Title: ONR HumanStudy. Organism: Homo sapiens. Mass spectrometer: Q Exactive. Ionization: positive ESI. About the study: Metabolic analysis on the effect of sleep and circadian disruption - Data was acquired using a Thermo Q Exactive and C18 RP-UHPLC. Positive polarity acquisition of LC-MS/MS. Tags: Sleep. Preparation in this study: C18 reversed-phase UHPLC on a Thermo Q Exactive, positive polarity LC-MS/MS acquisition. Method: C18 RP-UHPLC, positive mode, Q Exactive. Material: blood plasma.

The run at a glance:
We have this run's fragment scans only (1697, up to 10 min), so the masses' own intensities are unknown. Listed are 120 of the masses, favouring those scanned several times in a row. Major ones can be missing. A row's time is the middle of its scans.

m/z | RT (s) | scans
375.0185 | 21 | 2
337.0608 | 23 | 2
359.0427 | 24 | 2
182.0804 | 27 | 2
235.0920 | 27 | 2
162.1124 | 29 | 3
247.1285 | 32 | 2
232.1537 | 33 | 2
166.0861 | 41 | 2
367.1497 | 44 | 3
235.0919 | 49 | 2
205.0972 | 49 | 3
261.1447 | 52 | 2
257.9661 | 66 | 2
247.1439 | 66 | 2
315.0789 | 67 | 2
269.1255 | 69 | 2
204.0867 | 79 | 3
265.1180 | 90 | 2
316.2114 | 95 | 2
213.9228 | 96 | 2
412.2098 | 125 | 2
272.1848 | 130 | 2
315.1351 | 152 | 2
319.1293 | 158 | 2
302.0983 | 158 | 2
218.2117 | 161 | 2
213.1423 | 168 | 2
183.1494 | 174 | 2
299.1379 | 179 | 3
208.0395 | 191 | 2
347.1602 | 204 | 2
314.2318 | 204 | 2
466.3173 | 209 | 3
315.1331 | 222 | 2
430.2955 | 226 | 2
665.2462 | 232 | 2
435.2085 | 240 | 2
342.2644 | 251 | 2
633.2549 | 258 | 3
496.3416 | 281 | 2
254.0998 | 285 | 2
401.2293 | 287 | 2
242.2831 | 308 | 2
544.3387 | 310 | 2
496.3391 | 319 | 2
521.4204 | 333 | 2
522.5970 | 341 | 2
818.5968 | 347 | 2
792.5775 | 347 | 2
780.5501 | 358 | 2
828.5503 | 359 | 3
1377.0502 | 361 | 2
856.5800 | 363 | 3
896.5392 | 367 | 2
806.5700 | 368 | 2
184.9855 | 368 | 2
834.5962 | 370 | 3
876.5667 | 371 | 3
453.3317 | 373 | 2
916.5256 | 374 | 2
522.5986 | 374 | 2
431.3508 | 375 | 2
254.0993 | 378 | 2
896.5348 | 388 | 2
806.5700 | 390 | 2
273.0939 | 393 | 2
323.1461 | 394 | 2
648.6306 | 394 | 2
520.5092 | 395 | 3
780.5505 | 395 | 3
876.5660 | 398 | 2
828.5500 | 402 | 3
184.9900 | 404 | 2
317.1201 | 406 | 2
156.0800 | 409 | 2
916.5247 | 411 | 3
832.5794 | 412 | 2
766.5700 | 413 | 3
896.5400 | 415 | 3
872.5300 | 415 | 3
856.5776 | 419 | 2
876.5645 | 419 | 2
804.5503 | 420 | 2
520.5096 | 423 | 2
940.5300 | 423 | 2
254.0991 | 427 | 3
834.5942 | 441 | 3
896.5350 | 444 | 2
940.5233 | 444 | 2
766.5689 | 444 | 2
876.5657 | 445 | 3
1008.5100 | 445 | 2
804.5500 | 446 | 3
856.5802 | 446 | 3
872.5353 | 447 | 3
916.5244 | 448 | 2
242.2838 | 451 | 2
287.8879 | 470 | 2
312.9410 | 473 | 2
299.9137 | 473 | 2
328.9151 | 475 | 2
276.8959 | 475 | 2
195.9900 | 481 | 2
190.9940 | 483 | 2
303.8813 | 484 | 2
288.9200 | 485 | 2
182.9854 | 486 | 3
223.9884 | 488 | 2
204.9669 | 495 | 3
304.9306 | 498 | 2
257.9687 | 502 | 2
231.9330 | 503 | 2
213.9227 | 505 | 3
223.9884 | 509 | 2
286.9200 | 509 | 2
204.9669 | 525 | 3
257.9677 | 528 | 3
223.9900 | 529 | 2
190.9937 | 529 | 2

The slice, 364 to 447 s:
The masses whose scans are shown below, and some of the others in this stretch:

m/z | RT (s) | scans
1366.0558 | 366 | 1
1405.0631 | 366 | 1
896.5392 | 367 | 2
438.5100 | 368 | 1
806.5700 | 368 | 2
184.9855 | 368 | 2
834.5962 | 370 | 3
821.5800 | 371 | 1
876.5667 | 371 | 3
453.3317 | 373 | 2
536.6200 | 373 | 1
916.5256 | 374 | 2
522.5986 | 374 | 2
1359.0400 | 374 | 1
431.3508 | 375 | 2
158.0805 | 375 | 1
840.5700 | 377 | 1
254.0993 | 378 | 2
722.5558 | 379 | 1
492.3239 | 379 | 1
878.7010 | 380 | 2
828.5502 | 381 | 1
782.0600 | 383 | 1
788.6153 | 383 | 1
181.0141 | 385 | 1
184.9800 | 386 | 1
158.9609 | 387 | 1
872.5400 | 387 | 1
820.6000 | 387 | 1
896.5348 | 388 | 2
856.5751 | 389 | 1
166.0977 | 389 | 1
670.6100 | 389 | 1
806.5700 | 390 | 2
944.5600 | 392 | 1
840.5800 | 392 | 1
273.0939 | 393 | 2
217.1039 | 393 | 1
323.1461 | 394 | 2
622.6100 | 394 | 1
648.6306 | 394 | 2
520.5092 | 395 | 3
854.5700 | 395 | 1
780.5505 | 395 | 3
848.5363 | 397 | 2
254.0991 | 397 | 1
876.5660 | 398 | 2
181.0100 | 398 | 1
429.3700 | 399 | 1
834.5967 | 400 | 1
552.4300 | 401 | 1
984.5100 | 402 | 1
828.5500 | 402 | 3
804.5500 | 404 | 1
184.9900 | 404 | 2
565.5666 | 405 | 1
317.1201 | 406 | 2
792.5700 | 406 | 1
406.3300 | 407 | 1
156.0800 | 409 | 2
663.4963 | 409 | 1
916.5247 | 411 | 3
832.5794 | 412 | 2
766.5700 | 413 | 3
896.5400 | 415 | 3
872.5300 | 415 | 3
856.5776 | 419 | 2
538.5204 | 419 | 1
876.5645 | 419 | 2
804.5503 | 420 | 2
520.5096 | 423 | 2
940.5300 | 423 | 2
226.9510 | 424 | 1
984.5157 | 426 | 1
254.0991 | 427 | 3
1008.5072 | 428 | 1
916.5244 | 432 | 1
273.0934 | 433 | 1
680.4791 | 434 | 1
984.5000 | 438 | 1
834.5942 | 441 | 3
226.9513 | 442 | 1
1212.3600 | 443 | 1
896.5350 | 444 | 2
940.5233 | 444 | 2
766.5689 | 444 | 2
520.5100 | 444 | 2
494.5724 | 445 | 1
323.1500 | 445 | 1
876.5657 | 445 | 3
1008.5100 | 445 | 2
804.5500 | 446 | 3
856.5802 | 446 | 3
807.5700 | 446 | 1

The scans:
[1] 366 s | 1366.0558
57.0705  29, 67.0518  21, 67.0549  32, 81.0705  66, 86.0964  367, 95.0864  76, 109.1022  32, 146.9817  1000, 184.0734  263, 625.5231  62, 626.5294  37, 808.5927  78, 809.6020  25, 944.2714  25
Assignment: Low-mass fragments fit 95.0864 C7H11+, 86.0964 C5H12N+, 81.0705 C6H9+.

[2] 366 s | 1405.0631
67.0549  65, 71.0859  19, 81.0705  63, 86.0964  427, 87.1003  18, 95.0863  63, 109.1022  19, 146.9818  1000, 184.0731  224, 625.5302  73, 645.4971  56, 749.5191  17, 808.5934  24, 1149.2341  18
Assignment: Low-mass fragments fit 95.0863 C7H11+, 86.0964 C5H12N+, 81.0705 C6H9+, 67.0549 C5H7+.

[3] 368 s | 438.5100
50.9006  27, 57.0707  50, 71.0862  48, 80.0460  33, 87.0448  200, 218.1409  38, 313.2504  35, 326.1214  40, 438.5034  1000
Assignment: Low-mass fragments fit 87.0448 C4H7O2+, 71.0862 C5H11+, 57.0707 C4H9+.

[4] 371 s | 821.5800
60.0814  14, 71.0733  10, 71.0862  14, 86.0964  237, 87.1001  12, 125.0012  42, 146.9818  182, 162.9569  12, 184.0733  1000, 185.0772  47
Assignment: A weak lead: PC 38:7, C46H78NO8P, [M+NH4]+. Another ion of the same compound would help confirm this.
Annotated peaks:
86.0964: C5H12N+
184.0733: C5H15NO4P+

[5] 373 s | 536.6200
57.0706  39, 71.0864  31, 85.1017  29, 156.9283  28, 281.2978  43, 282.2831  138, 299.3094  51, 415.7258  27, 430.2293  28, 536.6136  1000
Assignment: Low-mass fragments fit 85.1017 C6H13+, 71.0864 C5H11+, 57.0706 C4H9+.

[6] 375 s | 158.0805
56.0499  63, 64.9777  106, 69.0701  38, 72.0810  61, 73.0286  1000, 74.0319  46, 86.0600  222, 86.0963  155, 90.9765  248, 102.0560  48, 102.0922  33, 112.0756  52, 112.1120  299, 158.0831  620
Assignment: Formula candidates: C7H12NO3+ 0.81. Top candidate: [M+H]+ of C7H11NO3. If C7H12NO3+: fragments: 112.0756 C6H10NO+, 102.0560 C4H8NO2+, 86.0963 C5H12N+, 86.0600 C4H8NO+, 73.0286 C3H5O2+, 72.0810 C4H10N+, 56.0499 C3H6N+.

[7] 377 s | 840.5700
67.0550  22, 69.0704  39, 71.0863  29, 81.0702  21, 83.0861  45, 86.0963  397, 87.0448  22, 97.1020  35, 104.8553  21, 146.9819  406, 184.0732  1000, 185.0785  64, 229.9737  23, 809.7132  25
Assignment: Tentative composition C44H84NNaO10P+. Another ion of the same compound would help confirm this.
Annotated peaks:
83.0861: C6H11+
86.0963: C5H12N+
146.9819: C2H5NaO4P+

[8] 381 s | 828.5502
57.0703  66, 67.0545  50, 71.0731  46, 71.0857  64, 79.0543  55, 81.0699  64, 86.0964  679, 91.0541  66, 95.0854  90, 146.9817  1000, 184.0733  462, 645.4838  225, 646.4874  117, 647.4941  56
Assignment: Ion C46H80NNaO8P+, likely [M+Na]+ of C46H80NO8P; structure open. Likely class: Glycerophospholipids.
Annotated peaks:
57.0703: C4H9+
67.0545: C5H7+
71.0857: C5H11+
79.0543: C6H7+
81.0699: C6H9+
86.0964: C5H12N+
91.0541: C7H7+
95.0854: C7H11+
146.9817: C2H5NaO4P+

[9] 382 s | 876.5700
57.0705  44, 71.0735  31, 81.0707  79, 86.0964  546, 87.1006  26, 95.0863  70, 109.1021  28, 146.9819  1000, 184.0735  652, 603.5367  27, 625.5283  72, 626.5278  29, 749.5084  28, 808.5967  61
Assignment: Low-mass fragments fit 95.0863 C7H11+, 86.0964 C5H12N+, 81.0707 C6H9+.

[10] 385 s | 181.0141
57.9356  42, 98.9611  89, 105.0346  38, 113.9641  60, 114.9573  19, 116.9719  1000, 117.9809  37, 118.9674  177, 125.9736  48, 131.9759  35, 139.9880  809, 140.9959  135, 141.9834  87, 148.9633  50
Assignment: Reads as inorganic or metal-containing ion.

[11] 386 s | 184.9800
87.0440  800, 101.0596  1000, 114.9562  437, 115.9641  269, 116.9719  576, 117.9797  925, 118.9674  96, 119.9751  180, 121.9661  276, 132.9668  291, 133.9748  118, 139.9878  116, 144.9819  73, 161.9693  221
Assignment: Reads as inorganic or metal-containing ion.

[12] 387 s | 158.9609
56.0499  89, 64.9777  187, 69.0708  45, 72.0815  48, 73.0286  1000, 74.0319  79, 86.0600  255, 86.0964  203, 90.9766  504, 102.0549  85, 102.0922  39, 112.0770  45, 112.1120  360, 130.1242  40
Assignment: No annotation.

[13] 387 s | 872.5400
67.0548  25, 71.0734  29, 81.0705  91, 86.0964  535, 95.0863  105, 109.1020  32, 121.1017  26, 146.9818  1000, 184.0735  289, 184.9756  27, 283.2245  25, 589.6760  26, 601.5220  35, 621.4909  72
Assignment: Low-mass fragments fit 95.0863 C7H11+, 86.0964 C5H12N+, 81.0705 C6H9+.

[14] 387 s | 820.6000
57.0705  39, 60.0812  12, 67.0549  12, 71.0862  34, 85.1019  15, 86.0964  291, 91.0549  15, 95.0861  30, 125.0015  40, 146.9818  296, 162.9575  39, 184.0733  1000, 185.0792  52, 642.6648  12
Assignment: A weak lead: PC 36:2;O2, C44H84NO10P, [M+H]+. What was isolated is the M+2 isotope of that ion.

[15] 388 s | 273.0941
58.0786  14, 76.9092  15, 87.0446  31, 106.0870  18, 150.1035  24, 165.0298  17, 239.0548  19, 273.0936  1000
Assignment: Tentative composition C10H18NaO7+. Another ion of the same compound would help confirm this.

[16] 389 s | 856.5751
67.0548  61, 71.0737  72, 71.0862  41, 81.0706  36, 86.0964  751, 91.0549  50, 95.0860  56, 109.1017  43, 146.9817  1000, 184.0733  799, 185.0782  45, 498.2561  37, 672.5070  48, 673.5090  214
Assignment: Tentative composition C48H84NNaO8P+.
Annotated peaks:
67.0548: C5H7+
71.0862: C5H11+
86.0964: C5H12N+
91.0549: C7H7+
95.0860: C7H11+
109.1017: C8H13+
146.9817: C2H5NaO4P+

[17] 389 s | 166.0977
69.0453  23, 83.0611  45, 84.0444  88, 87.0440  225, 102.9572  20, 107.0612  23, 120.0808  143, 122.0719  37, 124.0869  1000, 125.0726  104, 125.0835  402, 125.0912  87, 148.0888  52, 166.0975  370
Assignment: Ion C8H12N3O+, likely [M+H]+ of C8H11N3O; structure open.
Annotated peaks:
83.0611: C4H7N2+ (loss of C4H5NO)
84.0444: C4H6NO+ (loss of C4H6N2)
124.0869: C6H10N3+ (loss of C2H2O)
166.0975: C8H12N3O+ precursor
Structure candidates for C8H11N3O [M+H]+, most likely first:
N-(2,5-dimethylpyrimidin-4-yl)acetamide, CC(=O)Nc1nc(C)ncc1C (in silico): 0.09
CC(=O)Nc1cnc(C)nc1C (in silico): 0.04
CC(=O)Nc1nc(C)cnc1C (in silico): 0.04
not listed: 0.83

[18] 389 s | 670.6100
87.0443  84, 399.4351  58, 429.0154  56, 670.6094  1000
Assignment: Composition C42H81NNaO3+; not identified further. Another ion of the same compound would help confirm this.

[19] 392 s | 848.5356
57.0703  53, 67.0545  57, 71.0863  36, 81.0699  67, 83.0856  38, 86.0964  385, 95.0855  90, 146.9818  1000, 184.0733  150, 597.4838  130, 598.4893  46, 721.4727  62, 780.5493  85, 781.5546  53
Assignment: Tentative composition C45H80NNaO10P+. Another ion of the same compound would help confirm this.
Annotated peaks:
57.0703: C4H9+
67.0545: C5H7+
81.0699: C6H9+
86.0964: C5H12N+
95.0855: C7H11+
146.9818: C2H5NaO4P+

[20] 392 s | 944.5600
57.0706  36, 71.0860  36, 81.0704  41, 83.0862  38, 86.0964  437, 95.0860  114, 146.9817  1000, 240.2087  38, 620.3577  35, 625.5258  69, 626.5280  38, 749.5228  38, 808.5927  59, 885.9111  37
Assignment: Low-mass fragments fit 95.0860 C7H11+, 86.0964 C5H12N+.

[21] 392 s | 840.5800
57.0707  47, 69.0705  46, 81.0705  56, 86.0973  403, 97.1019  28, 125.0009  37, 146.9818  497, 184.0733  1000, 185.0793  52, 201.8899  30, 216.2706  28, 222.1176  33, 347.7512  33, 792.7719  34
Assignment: Low-mass fragments fit 86.0973 C5H12N+, 81.0705 C6H9+.

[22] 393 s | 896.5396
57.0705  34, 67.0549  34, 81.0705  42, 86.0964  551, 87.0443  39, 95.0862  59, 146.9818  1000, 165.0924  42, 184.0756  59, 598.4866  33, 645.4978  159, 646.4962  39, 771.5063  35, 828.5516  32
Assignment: Low-mass fragments fit 95.0862 C7H11+, 86.0964 C5H12N+.

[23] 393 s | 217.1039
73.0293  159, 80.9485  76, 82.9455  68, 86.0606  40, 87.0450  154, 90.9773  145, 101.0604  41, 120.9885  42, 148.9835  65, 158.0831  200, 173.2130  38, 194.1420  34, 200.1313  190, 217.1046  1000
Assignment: Unassigned.

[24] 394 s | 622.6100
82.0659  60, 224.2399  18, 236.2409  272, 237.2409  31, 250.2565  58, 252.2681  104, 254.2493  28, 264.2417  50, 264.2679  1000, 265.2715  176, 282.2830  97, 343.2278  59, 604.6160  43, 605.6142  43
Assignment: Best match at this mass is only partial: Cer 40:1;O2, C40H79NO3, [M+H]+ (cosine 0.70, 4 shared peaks). Formula candidates: C40H80NO3+ 0.29. Low-mass fragments fit 82.0659 C5H8N+.

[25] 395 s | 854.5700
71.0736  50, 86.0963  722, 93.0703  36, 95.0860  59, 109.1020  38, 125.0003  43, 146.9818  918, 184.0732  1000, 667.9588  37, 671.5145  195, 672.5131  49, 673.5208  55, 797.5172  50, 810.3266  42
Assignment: Tentative composition C48H82NNaO8P+.
Annotated peaks:
86.0963: C5H12N+
95.0860: C7H11+
146.9818: C2H5NaO4P+

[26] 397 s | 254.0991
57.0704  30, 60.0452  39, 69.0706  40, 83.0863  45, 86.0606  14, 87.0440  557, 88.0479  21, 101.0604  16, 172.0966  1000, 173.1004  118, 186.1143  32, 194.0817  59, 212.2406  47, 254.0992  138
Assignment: [M+Na]+ of C10H17NO5; best candidate, uncertain: 2-[acetyl(2-acetyloxyethyl)amino]ethyl acetate, CC(=O)OCCN(CCOC(C)=O)C(C)=O.
Annotated peaks:
83.0863: C6H11+
87.0440: C4H7O2+
172.0966: C8H14NO3+ (loss of C2H3NaO2)
194.0817: C10H12NO3+
254.0992: C10H17NNaO5+ precursor
Structure candidates for C10H17NO5 [M+Na]+, most likely first:
2-[acetyl(2-acetyloxyethyl)amino]ethyl acetate, CC(=O)OCCN(CCOC(C)=O)C(C)=O: 0.64
not listed: 0.36

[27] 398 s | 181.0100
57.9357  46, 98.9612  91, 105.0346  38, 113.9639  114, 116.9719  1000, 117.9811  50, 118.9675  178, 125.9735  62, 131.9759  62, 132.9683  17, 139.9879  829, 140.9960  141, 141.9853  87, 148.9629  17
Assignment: Reads as inorganic or metal-containing ion. This scan alone may not settle the call.

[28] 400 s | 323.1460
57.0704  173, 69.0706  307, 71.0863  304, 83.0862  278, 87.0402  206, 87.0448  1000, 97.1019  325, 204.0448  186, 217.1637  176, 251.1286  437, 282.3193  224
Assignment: Formula candidates: C15H24NaO6+ 0.14. Low-mass fragments fit 97.1019 C7H13+, 87.0448 C4H7O2+, 83.0862 C6H11+, 71.0863 C5H11+, 69.0706 C5H9+, 57.0704 C4H9+.

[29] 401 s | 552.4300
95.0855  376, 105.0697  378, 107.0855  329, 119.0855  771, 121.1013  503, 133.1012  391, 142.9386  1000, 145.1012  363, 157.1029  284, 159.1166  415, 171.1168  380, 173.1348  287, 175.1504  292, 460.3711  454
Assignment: Low-mass fragments fit 171.1168 C13H15+, 159.1166 C12H15+, 145.1012 C11H13+, 133.1012 C10H13+, 121.1013 C9H13+, 119.0855 C9H11+, 107.0855 C8H11+, 105.0697 C8H9+, 95.0855 C7H11+.

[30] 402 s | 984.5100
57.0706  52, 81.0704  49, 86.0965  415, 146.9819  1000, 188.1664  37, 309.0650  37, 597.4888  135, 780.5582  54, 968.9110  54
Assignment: Low-mass fragments fit 86.0965 C5H12N+, 57.0706 C4H9+.

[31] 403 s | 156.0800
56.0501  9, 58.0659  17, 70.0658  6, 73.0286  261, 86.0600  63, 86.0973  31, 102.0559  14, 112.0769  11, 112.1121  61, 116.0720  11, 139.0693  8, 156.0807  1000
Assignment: No annotation.

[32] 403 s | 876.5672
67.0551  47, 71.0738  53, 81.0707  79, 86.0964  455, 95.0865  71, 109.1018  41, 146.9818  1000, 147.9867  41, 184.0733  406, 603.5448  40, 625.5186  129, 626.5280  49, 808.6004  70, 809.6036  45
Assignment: Low-mass fragments fit 95.0865 C7H11+, 86.0964 C5H12N+, 81.0707 C6H9+.

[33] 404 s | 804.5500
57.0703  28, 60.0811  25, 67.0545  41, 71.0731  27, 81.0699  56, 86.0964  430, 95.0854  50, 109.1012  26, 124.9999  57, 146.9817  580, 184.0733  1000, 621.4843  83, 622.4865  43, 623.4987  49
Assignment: Tentative composition C44H80NNaO8P+.
Annotated peaks:
67.0545: C5H7+
81.0699: C6H9+
86.0964: C5H12N+
95.0854: C7H11+
146.9817: C2H5NaO4P+

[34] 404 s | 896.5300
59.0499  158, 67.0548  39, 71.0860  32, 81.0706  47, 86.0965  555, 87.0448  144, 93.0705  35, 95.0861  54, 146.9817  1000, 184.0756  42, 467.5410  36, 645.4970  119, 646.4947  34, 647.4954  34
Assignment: Low-mass fragments fit 95.0861 C7H11+, 87.0448 C4H7O2+, 86.0965 C5H12N+, 59.0499 C3H7O+.

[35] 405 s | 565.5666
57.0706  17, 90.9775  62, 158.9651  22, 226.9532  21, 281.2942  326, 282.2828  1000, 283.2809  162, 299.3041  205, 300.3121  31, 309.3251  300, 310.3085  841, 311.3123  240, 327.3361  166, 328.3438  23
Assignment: Composition C36H73N2O2+; not identified further.
Annotated peaks:
281.2942: C18H37N2+
299.3041: C18H39N2O+
309.3251: C20H41N2+
310.3085: C20H40NO+
327.3361: C20H43N2O+

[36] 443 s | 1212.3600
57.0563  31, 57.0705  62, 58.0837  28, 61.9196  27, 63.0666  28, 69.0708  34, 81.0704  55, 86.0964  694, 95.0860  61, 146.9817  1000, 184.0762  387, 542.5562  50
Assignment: Low-mass fragments fit 95.0860 C7H11+, 86.0964 C5H12N+, 81.0704 C6H9+, 57.0705 C4H9+.

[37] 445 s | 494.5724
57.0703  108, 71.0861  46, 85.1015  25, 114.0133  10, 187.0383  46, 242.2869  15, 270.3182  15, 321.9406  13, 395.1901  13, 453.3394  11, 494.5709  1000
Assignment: Low-mass fragments fit 85.1015 C6H13+, 71.0861 C5H11+, 57.0703 C4H9+.

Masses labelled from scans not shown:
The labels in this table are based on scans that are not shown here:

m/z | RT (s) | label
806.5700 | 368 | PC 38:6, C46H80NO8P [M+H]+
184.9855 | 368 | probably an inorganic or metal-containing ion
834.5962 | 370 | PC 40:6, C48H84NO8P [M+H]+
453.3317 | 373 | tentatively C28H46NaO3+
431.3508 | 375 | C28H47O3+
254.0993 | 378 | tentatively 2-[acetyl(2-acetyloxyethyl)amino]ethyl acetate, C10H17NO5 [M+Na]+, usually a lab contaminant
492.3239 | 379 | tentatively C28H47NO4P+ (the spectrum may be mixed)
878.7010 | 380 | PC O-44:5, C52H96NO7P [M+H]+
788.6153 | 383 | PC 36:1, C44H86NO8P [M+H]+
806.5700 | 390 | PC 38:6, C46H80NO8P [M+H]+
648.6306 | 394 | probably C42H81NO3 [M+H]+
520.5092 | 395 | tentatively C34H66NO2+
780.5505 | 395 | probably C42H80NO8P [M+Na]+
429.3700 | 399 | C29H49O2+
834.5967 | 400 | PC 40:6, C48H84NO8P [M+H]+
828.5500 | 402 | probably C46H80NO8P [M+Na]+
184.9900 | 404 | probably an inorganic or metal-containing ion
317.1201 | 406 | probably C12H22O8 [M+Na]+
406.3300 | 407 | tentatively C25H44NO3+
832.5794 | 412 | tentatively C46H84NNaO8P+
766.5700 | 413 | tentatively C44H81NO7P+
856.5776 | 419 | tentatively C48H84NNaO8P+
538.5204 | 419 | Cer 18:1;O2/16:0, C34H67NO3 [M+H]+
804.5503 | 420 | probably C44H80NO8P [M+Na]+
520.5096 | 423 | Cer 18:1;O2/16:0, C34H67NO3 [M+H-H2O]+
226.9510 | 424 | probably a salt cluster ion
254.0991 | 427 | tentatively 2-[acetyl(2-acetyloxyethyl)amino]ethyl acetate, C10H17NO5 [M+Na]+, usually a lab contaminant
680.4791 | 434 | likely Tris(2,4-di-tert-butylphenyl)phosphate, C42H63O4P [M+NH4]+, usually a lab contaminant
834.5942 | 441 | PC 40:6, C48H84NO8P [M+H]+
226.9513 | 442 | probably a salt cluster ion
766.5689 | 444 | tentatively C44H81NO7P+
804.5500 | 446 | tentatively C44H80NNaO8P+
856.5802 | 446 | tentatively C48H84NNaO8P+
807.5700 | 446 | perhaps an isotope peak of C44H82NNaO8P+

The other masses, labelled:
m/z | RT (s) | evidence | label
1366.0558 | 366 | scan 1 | unknown
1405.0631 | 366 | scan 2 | unknown
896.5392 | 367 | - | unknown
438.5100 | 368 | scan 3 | unknown
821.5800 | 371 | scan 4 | tentatively PC 38:7, C46H78NO8P [M+NH4]+
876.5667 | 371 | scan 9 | unknown
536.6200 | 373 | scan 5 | unknown
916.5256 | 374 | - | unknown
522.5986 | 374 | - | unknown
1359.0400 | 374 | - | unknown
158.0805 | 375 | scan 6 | unknown
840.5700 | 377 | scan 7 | tentatively C44H84NNaO10P+
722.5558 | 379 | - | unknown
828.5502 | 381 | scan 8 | probably C46H80NO8P [M+Na]+
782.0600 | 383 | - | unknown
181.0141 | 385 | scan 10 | probably an inorganic or metal-containing ion
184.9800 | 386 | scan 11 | probably an inorganic or metal-containing ion
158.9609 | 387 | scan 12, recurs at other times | unknown (perhaps background, or a peak's tail)
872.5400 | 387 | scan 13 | unknown
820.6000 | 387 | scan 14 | perhaps an isotope peak of C44H85NO10P+
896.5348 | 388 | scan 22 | unknown
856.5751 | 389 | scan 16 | tentatively C48H84NNaO8P+
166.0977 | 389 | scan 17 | probably C8H11N3O [M+H]+
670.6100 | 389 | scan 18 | probably C42H81NNaO3+
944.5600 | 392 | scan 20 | unknown
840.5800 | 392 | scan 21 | unknown
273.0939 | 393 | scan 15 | tentatively C10H18NaO7+
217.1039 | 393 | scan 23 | unknown
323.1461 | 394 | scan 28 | unknown
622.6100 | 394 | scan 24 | unknown
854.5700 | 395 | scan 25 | tentatively C48H82NNaO8P+
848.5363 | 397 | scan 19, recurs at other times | tentatively C45H80NNaO10P+ (perhaps background, or a peak's tail)
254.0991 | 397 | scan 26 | tentatively 2-[acetyl(2-acetyloxyethyl)amino]ethyl acetate, C10H17NO5 [M+Na]+, usually a lab contaminant
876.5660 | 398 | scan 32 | unknown
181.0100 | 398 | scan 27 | probably an inorganic or metal-containing ion
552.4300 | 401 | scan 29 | unknown
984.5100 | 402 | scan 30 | unknown
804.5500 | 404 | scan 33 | tentatively C44H80NNaO8P+
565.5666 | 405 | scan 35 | C36H73N2O2+
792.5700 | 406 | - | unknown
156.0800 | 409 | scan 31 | unknown
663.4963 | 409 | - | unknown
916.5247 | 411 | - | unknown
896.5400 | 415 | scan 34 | unknown
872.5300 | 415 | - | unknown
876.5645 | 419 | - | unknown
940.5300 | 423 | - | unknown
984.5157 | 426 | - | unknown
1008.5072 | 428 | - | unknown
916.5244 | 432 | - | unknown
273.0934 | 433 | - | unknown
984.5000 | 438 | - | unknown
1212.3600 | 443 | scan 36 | unknown
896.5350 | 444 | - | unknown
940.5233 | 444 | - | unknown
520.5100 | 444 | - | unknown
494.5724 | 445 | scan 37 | unknown
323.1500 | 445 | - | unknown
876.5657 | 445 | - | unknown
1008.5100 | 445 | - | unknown